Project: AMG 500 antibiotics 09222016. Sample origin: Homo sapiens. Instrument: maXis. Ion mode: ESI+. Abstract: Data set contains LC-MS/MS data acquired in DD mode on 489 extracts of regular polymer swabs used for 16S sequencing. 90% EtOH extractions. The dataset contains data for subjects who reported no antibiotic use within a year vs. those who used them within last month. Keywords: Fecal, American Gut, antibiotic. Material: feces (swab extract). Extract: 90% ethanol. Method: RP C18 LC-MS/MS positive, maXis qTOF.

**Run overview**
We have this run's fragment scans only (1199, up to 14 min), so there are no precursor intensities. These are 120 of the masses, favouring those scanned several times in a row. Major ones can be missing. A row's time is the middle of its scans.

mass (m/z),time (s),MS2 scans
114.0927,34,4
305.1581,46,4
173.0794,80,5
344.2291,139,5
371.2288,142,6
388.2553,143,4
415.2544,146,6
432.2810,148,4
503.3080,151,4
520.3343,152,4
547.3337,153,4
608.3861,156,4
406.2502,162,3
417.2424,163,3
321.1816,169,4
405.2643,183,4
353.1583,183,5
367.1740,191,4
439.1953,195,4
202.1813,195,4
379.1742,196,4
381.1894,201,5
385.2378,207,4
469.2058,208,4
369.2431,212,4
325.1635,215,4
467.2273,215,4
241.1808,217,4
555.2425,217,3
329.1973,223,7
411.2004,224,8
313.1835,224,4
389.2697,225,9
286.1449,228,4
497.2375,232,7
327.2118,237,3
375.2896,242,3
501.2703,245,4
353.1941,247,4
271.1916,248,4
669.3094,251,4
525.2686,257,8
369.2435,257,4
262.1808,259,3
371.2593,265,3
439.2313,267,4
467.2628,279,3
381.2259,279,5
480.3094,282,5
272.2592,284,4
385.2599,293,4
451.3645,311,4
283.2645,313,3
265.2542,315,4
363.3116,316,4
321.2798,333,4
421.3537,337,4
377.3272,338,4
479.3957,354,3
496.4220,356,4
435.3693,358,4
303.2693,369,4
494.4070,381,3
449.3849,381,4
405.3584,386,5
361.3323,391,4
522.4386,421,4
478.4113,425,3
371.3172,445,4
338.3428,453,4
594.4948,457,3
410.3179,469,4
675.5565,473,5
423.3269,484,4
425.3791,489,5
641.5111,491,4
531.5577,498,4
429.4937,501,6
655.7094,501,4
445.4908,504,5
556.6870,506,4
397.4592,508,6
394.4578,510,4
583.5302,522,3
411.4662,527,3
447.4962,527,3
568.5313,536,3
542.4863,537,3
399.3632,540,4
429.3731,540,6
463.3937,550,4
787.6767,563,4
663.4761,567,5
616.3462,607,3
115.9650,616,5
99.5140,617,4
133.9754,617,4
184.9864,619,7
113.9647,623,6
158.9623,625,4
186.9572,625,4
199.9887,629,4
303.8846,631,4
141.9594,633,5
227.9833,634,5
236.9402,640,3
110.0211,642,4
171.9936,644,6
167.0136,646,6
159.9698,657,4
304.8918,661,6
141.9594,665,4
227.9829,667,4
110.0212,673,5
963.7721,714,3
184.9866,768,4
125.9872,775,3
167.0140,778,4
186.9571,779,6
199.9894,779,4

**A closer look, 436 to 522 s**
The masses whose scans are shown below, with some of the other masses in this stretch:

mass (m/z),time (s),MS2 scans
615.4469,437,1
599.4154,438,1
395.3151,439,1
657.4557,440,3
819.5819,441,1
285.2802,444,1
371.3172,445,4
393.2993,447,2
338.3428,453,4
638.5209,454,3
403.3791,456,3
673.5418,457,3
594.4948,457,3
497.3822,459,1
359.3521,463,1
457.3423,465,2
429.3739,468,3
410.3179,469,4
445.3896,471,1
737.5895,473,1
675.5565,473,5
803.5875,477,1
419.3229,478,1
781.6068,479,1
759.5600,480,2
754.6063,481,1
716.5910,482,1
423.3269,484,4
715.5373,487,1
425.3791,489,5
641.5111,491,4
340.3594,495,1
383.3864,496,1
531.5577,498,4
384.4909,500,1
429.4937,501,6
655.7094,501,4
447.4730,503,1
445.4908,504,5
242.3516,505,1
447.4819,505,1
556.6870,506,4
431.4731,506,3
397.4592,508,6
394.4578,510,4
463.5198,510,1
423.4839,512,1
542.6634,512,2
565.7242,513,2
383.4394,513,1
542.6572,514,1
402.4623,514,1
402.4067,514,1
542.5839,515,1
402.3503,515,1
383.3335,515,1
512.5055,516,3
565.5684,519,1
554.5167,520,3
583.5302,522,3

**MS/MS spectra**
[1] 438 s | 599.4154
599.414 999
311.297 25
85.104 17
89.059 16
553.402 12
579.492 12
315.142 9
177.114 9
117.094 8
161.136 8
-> Ion formula probably C33H59O9+. A better scan would help confirm this.

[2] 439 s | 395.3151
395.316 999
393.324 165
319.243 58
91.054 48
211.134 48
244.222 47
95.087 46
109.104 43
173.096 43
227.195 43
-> Fragments with one fitting formula: 91.054 C7H7+. Possible markers: 91.054 (benzyl or tropylium).

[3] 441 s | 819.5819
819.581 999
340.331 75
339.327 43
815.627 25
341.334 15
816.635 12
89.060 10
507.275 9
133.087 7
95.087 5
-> Ion formula probably C42H84NaO13+. This ion alone may not settle the call.

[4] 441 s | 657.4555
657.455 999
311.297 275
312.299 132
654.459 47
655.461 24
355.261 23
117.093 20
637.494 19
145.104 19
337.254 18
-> Composition C34H66NaO10+; not identified further. A better scan would help confirm this.

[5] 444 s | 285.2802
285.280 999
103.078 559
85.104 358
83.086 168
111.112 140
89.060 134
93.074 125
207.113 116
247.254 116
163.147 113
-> Ion formula probably C18H37O2+. Some main peaks are unassigned, so the spectrum may be mixed.

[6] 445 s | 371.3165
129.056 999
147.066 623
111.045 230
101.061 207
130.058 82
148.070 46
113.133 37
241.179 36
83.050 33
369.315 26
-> Putatively Di(2-ethylhexyl) adipate (C22H42O4, [M+H]+): CCCCC(CC)COC(=O)CCCCC(=O)OCC(CC)CCCC. Belongs to Fatty Acyls.
Peak formulas, by exact mass: 101.061 C5H9O2+; 129.056 C6H9O3+; 147.066 C6H11O4+; 241.179 C14H25O3+ (*C(=O)CCCCC(=O)OCC(CC)CCCC)

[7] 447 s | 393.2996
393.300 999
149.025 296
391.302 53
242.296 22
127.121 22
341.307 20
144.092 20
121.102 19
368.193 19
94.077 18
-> Comes out with scan 6, and the two masses fit one molecule, C22H42O4, as [M+H]+ there and [M+Na]+ here. So this ion is probably C22H42NaO4+.

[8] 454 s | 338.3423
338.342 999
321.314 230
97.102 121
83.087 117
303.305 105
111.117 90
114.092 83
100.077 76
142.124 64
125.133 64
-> Tentatively the lipid FA 22:1 amide (C22H43NO, [M+H]+). Confidence 0.50.
Peak formulas, by exact mass: 97.102 C7H13+; 111.117 C8H15+; 114.092 C6H12NO+; 125.133 C9H17+; 303.305 C22H39+ (H2O + NH3 lost); 321.314 C22H41O+ (NH3 lost); 338.342 C22H44NO+ (precursor)

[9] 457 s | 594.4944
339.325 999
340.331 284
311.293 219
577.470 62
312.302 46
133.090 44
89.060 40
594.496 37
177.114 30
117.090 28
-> C32H68NO8+; most likely C32H64O8 as [M+NH4]+. No structure assigned. Some main peaks are unassigned, so the spectrum may be mixed.

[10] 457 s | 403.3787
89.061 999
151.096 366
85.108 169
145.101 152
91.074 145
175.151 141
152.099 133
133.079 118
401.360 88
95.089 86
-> Ion formula probably C24H51O4+. A better scan would help confirm this. Some main peaks are unassigned, so the spectrum may be mixed.

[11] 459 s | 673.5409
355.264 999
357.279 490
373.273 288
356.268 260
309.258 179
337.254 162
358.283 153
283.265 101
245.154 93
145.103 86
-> Likely CCCCCCCCC=CCCCCCCCC(=O)OC1CCC2(C)C(C1)CC(O)C1C2CC(O)C2(C)C(C(C)CCC(=O)O)CCC12 or a close isomer (C42H72O6, [M+H]+). Confidence 0.78. Class: Steroids and steroid derivatives.
Chance of each structure for C42H72O6 [M+H]+: 0.08 CCCCCCCCC=CCCCCCCCC(=O)OC1CCC2(C)C(C1)CC(O)C1C2CC(O)C2(C)C(C(C)CCC(=O)O)CCC12; 0.03 CCCCCCC(O)CC=CCCCCCCCC(=O)OC1CCC2(C)C(CCC3C2CC(O)C2(C)C(C(C)CCC(=O)O)CCC32)C1 (in silico); 0.89 none of these
Peak formulas, by exact mass: 245.154 C16H21O2+; 309.258 C23H33+; 337.254 C24H33O+; 355.264 C24H35O2+; 357.279 C24H37O2+; 373.273 C24H37O3+

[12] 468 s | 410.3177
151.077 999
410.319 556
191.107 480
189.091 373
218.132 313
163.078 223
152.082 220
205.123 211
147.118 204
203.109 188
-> Unassigned.

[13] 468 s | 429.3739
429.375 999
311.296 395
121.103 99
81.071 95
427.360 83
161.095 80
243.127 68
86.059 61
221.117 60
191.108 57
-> Ion formula probably C29H49O2+.

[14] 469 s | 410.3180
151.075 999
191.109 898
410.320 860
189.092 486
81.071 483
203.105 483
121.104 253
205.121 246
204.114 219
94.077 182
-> Not annotated.

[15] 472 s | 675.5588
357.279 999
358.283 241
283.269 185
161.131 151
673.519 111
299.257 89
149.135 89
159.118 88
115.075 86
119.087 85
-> C42H75O6+; most likely C42H74O6 as [M+H]+. No structure assigned. Confidence 0.83. Class: Steroids and steroid derivatives. A better scan would help confirm this.
Chance of each structure for C42H74O6 [M+H]+: 0.07 CCCCCCC(O)CCCCCCCCCCC(=O)OC1CCC2(C)C(CCC3C2CC(O)C2(C)C(C(C)CCC(=O)O)CCC32)C1 (in silico); 0.05 CCCCCCC(O)CCCCCCCCCCC(=O)OC1CCC2(C)C(C1)CC(O)C1C2CCC2(C)C(C(C)CCC(=O)O)CCC12 (in silico); 0.88 none of these
Peak formulas, by exact mass: 115.075 C6H11O2+; 299.257 C18H35O3+; 357.279 C24H37O2+

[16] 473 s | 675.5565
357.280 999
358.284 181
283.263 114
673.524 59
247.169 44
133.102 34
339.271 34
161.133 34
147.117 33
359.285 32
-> C42H75O6+; most likely C42H74O6 as [M+H]+. No structure assigned. Confidence 0.86. Class: Steroids and steroid derivatives.
Chance of each structure for C42H74O6 [M+H]+: 0.08 CCCCCCC(O)CCCCCCCCCCC(=O)OC1CCC2(C)C(CCC3C2CC(O)C2(C)C(C(C)CCC(=O)O)CCC32)C1 (in silico); 0.06 CCCCCCC(O)CCCCCCCCCCC(=O)OC1CCC2(C)C(C1)CC(O)C1C2CCC2(C)C(C(C)CCC(=O)O)CCC12 (in silico); 0.86 none of these
Peak formulas, by exact mass: 247.169 C16H23O2+; 283.263 C18H35O2+; 357.280 C24H37O2+

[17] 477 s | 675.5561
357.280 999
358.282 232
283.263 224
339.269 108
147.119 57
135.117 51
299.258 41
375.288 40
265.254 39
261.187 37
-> C42H75O6+; most likely C42H74O6 as [M+H]+. No structure assigned. Confidence 0.89.
Chance of each structure for C42H74O6 [M+H]+: 0.08 CCCCCCC(O)CCCCCCCCCCC(=O)OC1CCC2(C)C(CCC3C2CC(O)C2(C)C(C(C)CCC(=O)O)CCC32)C1 (in silico); 0.06 CCCCCCC(O)CCCCCCCCCCC(=O)OC1CCC2(C)C(C1)CC(O)C1C2CCC2(C)C(C(C)CCC(=O)O)CCC12 (in silico); 0.86 none of these
Peak formulas, by exact mass: 135.117 C10H15+; 283.263 C18H35O2+; 299.258 C18H35O3+; 339.269 C24H35O+; 357.280 C24H37O2+

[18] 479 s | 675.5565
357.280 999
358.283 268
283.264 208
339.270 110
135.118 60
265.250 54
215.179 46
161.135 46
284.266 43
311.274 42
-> C42H75O6+; most likely C42H74O6 as [M+H]+. No structure assigned. Confidence 0.89. Class: Steroids and steroid derivatives.
Chance of each structure for C42H74O6 [M+H]+: 0.08 CCCCCCC(O)CCCCCCCCCCC(=O)OC1CCC2(C)C(CCC3C2CC(O)C2(C)C(C(C)CCC(=O)O)CCC32)C1 (in silico); 0.06 CCCCCCC(O)CCCCCCCCCCC(=O)OC1CCC2(C)C(C1)CC(O)C1C2CCC2(C)C(C(C)CCC(=O)O)CCC12 (in silico); 0.86 none of these
Peak formulas, by exact mass: 215.179 C16H23+; 283.264 C18H35O2+; 311.274 C23H35+; 339.270 C24H35O+; 357.280 C24H37O2+

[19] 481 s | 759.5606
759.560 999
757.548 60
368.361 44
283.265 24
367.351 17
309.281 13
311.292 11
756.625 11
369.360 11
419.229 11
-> Ion formula probably C40H80NaO11+. This ion alone may not settle the call.

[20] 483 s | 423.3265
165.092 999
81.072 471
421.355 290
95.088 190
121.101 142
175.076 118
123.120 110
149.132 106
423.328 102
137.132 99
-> Ion formula probably C29H43O2+.

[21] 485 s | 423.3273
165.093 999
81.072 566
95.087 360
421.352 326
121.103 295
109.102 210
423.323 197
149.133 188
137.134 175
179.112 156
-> Composition C29H43O2+; not identified further. A better scan would help confirm this.

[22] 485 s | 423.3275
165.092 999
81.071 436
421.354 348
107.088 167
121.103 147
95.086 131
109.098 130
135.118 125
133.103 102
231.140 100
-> Ion formula probably C29H43O2+. A better scan would help confirm this.

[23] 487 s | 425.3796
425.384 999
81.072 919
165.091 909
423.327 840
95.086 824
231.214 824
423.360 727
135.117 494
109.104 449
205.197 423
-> Fragments with one fitting formula: 135.117 C10H15+, 95.086 C7H11+.

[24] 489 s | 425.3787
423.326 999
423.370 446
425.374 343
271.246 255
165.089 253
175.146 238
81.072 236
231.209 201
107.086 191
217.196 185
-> Ion formula probably C30H49O+. A better scan would help confirm this. Some main peaks are unassigned, so the spectrum may be mixed.

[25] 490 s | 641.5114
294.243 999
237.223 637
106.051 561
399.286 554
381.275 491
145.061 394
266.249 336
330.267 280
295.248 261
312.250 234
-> C36H69N2O7+; most likely C36H68N2O7 as [M+H]+. No structure assigned. Confidence 0.97. Class: Carboxylic acids and derivatives.
Chance of each structure for C36H68N2O7 [M+H]+: 0.14 Topostin D (D640), CCCCCCCCCCCCCC(CC(=O)NCC(=O)NC(CO)C(=O)O)OC(=O)CCCCCCCCCCCC(C)C; 0.14 CC(C)CCCCCCCCCCCC(=O)OC(CCCCCCCCCCC(C)C)CC(=O)NCC(=O)NC(CO)C(=O)O; 0.04 NAGlySer 15:0/16:0, CCCCCCCCCCCCCCC(=O)OC(CCCCCCCC)CCCCCCC(=O)NCC(=O)NC(CO)C(=O)O; 0.68 none of these
Peak formulas, by exact mass: 145.061 C5H9N2O3+; 266.249 C17H32NO+; 294.243 C18H32NO2+; 330.267 C21H34N2O+•; 381.275 C21H37N2O4+; 399.286 C21H39N2O5+

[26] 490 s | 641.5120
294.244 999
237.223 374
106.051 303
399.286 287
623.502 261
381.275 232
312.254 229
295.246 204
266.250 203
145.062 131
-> C36H69N2O7+; most likely C36H68N2O7 as [M+H]+. No structure assigned. Confidence 0.98. Class: Carboxylic acids and derivatives.
Chance of each structure for C36H68N2O7 [M+H]+: 0.14 Topostin D (D640), CCCCCCCCCCCCCC(CC(=O)NCC(=O)NC(CO)C(=O)O)OC(=O)CCCCCCCCCCCC(C)C; 0.14 CC(C)CCCCCCCCCCCC(=O)OC(CCCCCCCCCCC(C)C)CC(=O)NCC(=O)NC(CO)C(=O)O; 0.04 NAGlySer 15:0/16:0, CCCCCCCCCCCCCCC(=O)OC(CCCCCCCC)CCCCCCC(=O)NCC(=O)NC(CO)C(=O)O; 0.68 none of these
Peak formulas, by exact mass: 106.051 C6H6N2+•; 294.244 C18H32NO2+; 312.254 C18H34NO3+; 381.275 C21H37N2O4+; 399.286 C21H39N2O5+; 623.502 C36H67N2O6+ (H2O lost)

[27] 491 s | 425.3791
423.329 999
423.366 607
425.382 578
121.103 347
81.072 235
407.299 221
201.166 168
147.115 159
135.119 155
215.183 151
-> No confident match or formula.

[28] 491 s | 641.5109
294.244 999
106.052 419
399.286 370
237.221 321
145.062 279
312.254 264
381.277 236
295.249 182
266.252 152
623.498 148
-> C36H69N2O7+; most likely C36H68N2O7 as [M+H]+. No structure assigned. Confidence 0.97. Class: Carboxylic acids and derivatives.
Chance of each structure for C36H68N2O7 [M+H]+: 0.14 Topostin D (D640), CCCCCCCCCCCCCC(CC(=O)NCC(=O)NC(CO)C(=O)O)OC(=O)CCCCCCCCCCCC(C)C; 0.14 CC(C)CCCCCCCCCCCC(=O)OC(CCCCCCCCCCC(C)C)CC(=O)NCC(=O)NC(CO)C(=O)O; 0.04 NAGlySer 15:0/16:0, CCCCCCCCCCCCCCC(=O)OC(CCCCCCCC)CCCCCCC(=O)NCC(=O)NC(CO)C(=O)O; 0.68 none of these
Peak formulas, by exact mass: 106.052 C6H6N2+•; 237.221 C16H29O+; 294.244 C18H32NO2+; 312.254 C18H34NO3+; 399.286 C21H39N2O5+; 623.498 C36H67N2O6+ (H2O lost)

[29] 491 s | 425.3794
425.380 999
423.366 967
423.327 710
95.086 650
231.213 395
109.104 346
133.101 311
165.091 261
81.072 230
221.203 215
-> Ion formula probably C30H49O+. A better scan would help confirm this. Some main peaks are unassigned, so the spectrum may be mixed.

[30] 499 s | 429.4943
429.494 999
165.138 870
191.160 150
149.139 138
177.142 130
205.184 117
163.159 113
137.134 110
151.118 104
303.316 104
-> Fragments with one fitting formula: 165.138 C10H17N2+, 149.139 C5H17N4O+.

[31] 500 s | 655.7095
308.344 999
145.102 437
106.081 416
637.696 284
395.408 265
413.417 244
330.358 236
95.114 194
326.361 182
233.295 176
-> Precursor loses H2O to 637.696. Fragments with one fitting formula: 145.102 C11H13+.

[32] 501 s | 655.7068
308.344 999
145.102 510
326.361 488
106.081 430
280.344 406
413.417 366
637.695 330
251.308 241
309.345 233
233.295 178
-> Precursor loses H2O to 637.695. Fragments with one fitting formula: 145.102 C11H13+.

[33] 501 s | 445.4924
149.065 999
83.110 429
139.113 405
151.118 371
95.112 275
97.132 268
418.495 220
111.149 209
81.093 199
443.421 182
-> Not annotated.

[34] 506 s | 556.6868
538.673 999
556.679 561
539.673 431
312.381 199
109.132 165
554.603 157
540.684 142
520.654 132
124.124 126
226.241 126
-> Not annotated.

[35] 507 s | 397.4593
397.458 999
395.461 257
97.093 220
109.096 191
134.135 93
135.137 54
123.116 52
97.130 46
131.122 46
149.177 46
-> Fragments with one fitting formula: 123.116 C9H15+.

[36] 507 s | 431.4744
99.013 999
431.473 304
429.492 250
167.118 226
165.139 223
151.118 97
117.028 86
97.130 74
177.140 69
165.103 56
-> Fragments with one fitting formula: 167.118 C9H15N2O+, 165.139 C10H17N2+.

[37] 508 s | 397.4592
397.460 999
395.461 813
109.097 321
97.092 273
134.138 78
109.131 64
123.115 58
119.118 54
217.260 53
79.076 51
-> Fragments with one fitting formula: 119.118 C5H15N2O+.

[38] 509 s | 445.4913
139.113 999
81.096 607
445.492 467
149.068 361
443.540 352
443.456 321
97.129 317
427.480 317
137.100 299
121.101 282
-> Precursor loses H2O to 427.480. Fragments with one fitting formula: 121.101 C9H13+.

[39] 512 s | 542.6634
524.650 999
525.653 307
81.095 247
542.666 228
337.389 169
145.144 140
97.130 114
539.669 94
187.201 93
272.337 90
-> Precursor loses H2O to 524.650. Fragments with one fitting formula: 145.144 C6H17N4+.

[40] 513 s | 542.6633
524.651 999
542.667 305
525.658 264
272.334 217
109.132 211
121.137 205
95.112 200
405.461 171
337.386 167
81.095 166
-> Precursor loses H2O to 524.651.

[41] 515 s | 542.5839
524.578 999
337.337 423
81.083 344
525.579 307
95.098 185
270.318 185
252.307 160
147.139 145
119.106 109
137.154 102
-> Fragments with one fitting formula: 119.106 C6H15O2+.

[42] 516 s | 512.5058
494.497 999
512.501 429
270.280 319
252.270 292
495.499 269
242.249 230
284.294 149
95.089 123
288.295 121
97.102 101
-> Composition C32H66NO3+; not identified further. A better scan would help confirm this.

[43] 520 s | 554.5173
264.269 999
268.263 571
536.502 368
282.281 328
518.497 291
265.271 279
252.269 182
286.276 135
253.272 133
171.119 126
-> Tentatively the lipid Cer 34:1;O3 (C34H67NO4, [M+H]+). Confidence 0.58.
Peak formulas, by exact mass: 252.269 C17H34N+; 264.269 C18H34N+; 268.263 C17H34NO+; 282.281 C18H36NO+; 286.276 C17H36NO2+; 536.502 C34H66NO3+ (H2O lost)

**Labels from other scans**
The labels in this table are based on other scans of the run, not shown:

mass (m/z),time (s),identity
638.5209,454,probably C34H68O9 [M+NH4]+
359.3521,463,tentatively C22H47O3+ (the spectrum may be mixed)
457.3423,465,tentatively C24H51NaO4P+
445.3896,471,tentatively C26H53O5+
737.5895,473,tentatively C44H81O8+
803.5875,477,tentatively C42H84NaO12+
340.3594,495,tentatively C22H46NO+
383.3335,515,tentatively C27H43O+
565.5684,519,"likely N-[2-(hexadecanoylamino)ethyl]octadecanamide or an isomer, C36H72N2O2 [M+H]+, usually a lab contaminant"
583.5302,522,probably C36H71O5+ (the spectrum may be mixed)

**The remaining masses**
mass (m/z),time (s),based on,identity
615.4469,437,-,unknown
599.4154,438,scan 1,tentatively C33H59O9+
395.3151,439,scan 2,unknown
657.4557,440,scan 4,probably C34H66NaO10+
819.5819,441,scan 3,tentatively C42H84NaO13+
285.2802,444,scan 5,tentatively C18H37O2+ (the spectrum may be mixed)
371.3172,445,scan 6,"putatively Di(2-ethylhexyl) adipate, C22H42O4 [M+H]+, usually a lab contaminant"
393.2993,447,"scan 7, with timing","probably [M+Na]+ of the molecule that gives 371.3172 (putatively Di(2-ethylhexyl) adipate), usually a lab contaminant"
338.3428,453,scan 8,"tentatively FA 22:1 amide, C22H43NO [M+H]+, usually a lab contaminant"
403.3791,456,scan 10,tentatively C24H51O4+ (the spectrum may be mixed)
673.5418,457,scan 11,"likely CCCCCCCCC=CCCCCCCCC(=O)OC1CCC2(C)C(C1)CC(O)C1C2CC(O)C2(C)C(C(C)CCC(=O)O)CCC12 or an isomer, C42H72O6 [M+H]+"
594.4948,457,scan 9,probably C32H64O8 [M+NH4]+ (the spectrum may be mixed)
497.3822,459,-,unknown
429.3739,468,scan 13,tentatively C29H49O2+
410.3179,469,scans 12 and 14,unknown
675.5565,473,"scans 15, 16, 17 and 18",probably C42H74O6 [M+H]+
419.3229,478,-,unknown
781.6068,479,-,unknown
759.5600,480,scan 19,tentatively C40H80NaO11+
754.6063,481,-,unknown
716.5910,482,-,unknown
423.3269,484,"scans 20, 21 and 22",tentatively C29H43O2+
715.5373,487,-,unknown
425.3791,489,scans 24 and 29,tentatively C30H49O+ (the spectrum may be mixed)
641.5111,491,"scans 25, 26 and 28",probably C36H68N2O7 [M+H]+
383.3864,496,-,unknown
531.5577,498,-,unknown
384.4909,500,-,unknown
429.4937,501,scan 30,unknown
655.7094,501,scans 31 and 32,unknown
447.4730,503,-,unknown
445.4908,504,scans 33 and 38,unknown
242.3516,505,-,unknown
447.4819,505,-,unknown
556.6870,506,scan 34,unknown
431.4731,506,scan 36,unknown
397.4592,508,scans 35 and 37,unknown
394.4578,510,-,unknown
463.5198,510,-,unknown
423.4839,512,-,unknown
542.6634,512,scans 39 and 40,unknown
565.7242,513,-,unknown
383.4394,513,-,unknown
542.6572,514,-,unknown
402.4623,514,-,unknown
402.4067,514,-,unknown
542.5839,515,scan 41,unknown
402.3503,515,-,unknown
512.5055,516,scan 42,probably C32H66NO3+
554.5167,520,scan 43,"tentatively Cer 34:1;O3, C34H67NO4 [M+H]+"

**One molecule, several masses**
- At 445 s, 2 masses probably come from one molecule, putatively Di(2-ethylhexyl) adipate (C22H42O4), usually a lab contaminant: 371.3172 [M+H]+ and 393.2993 [M+Na]+.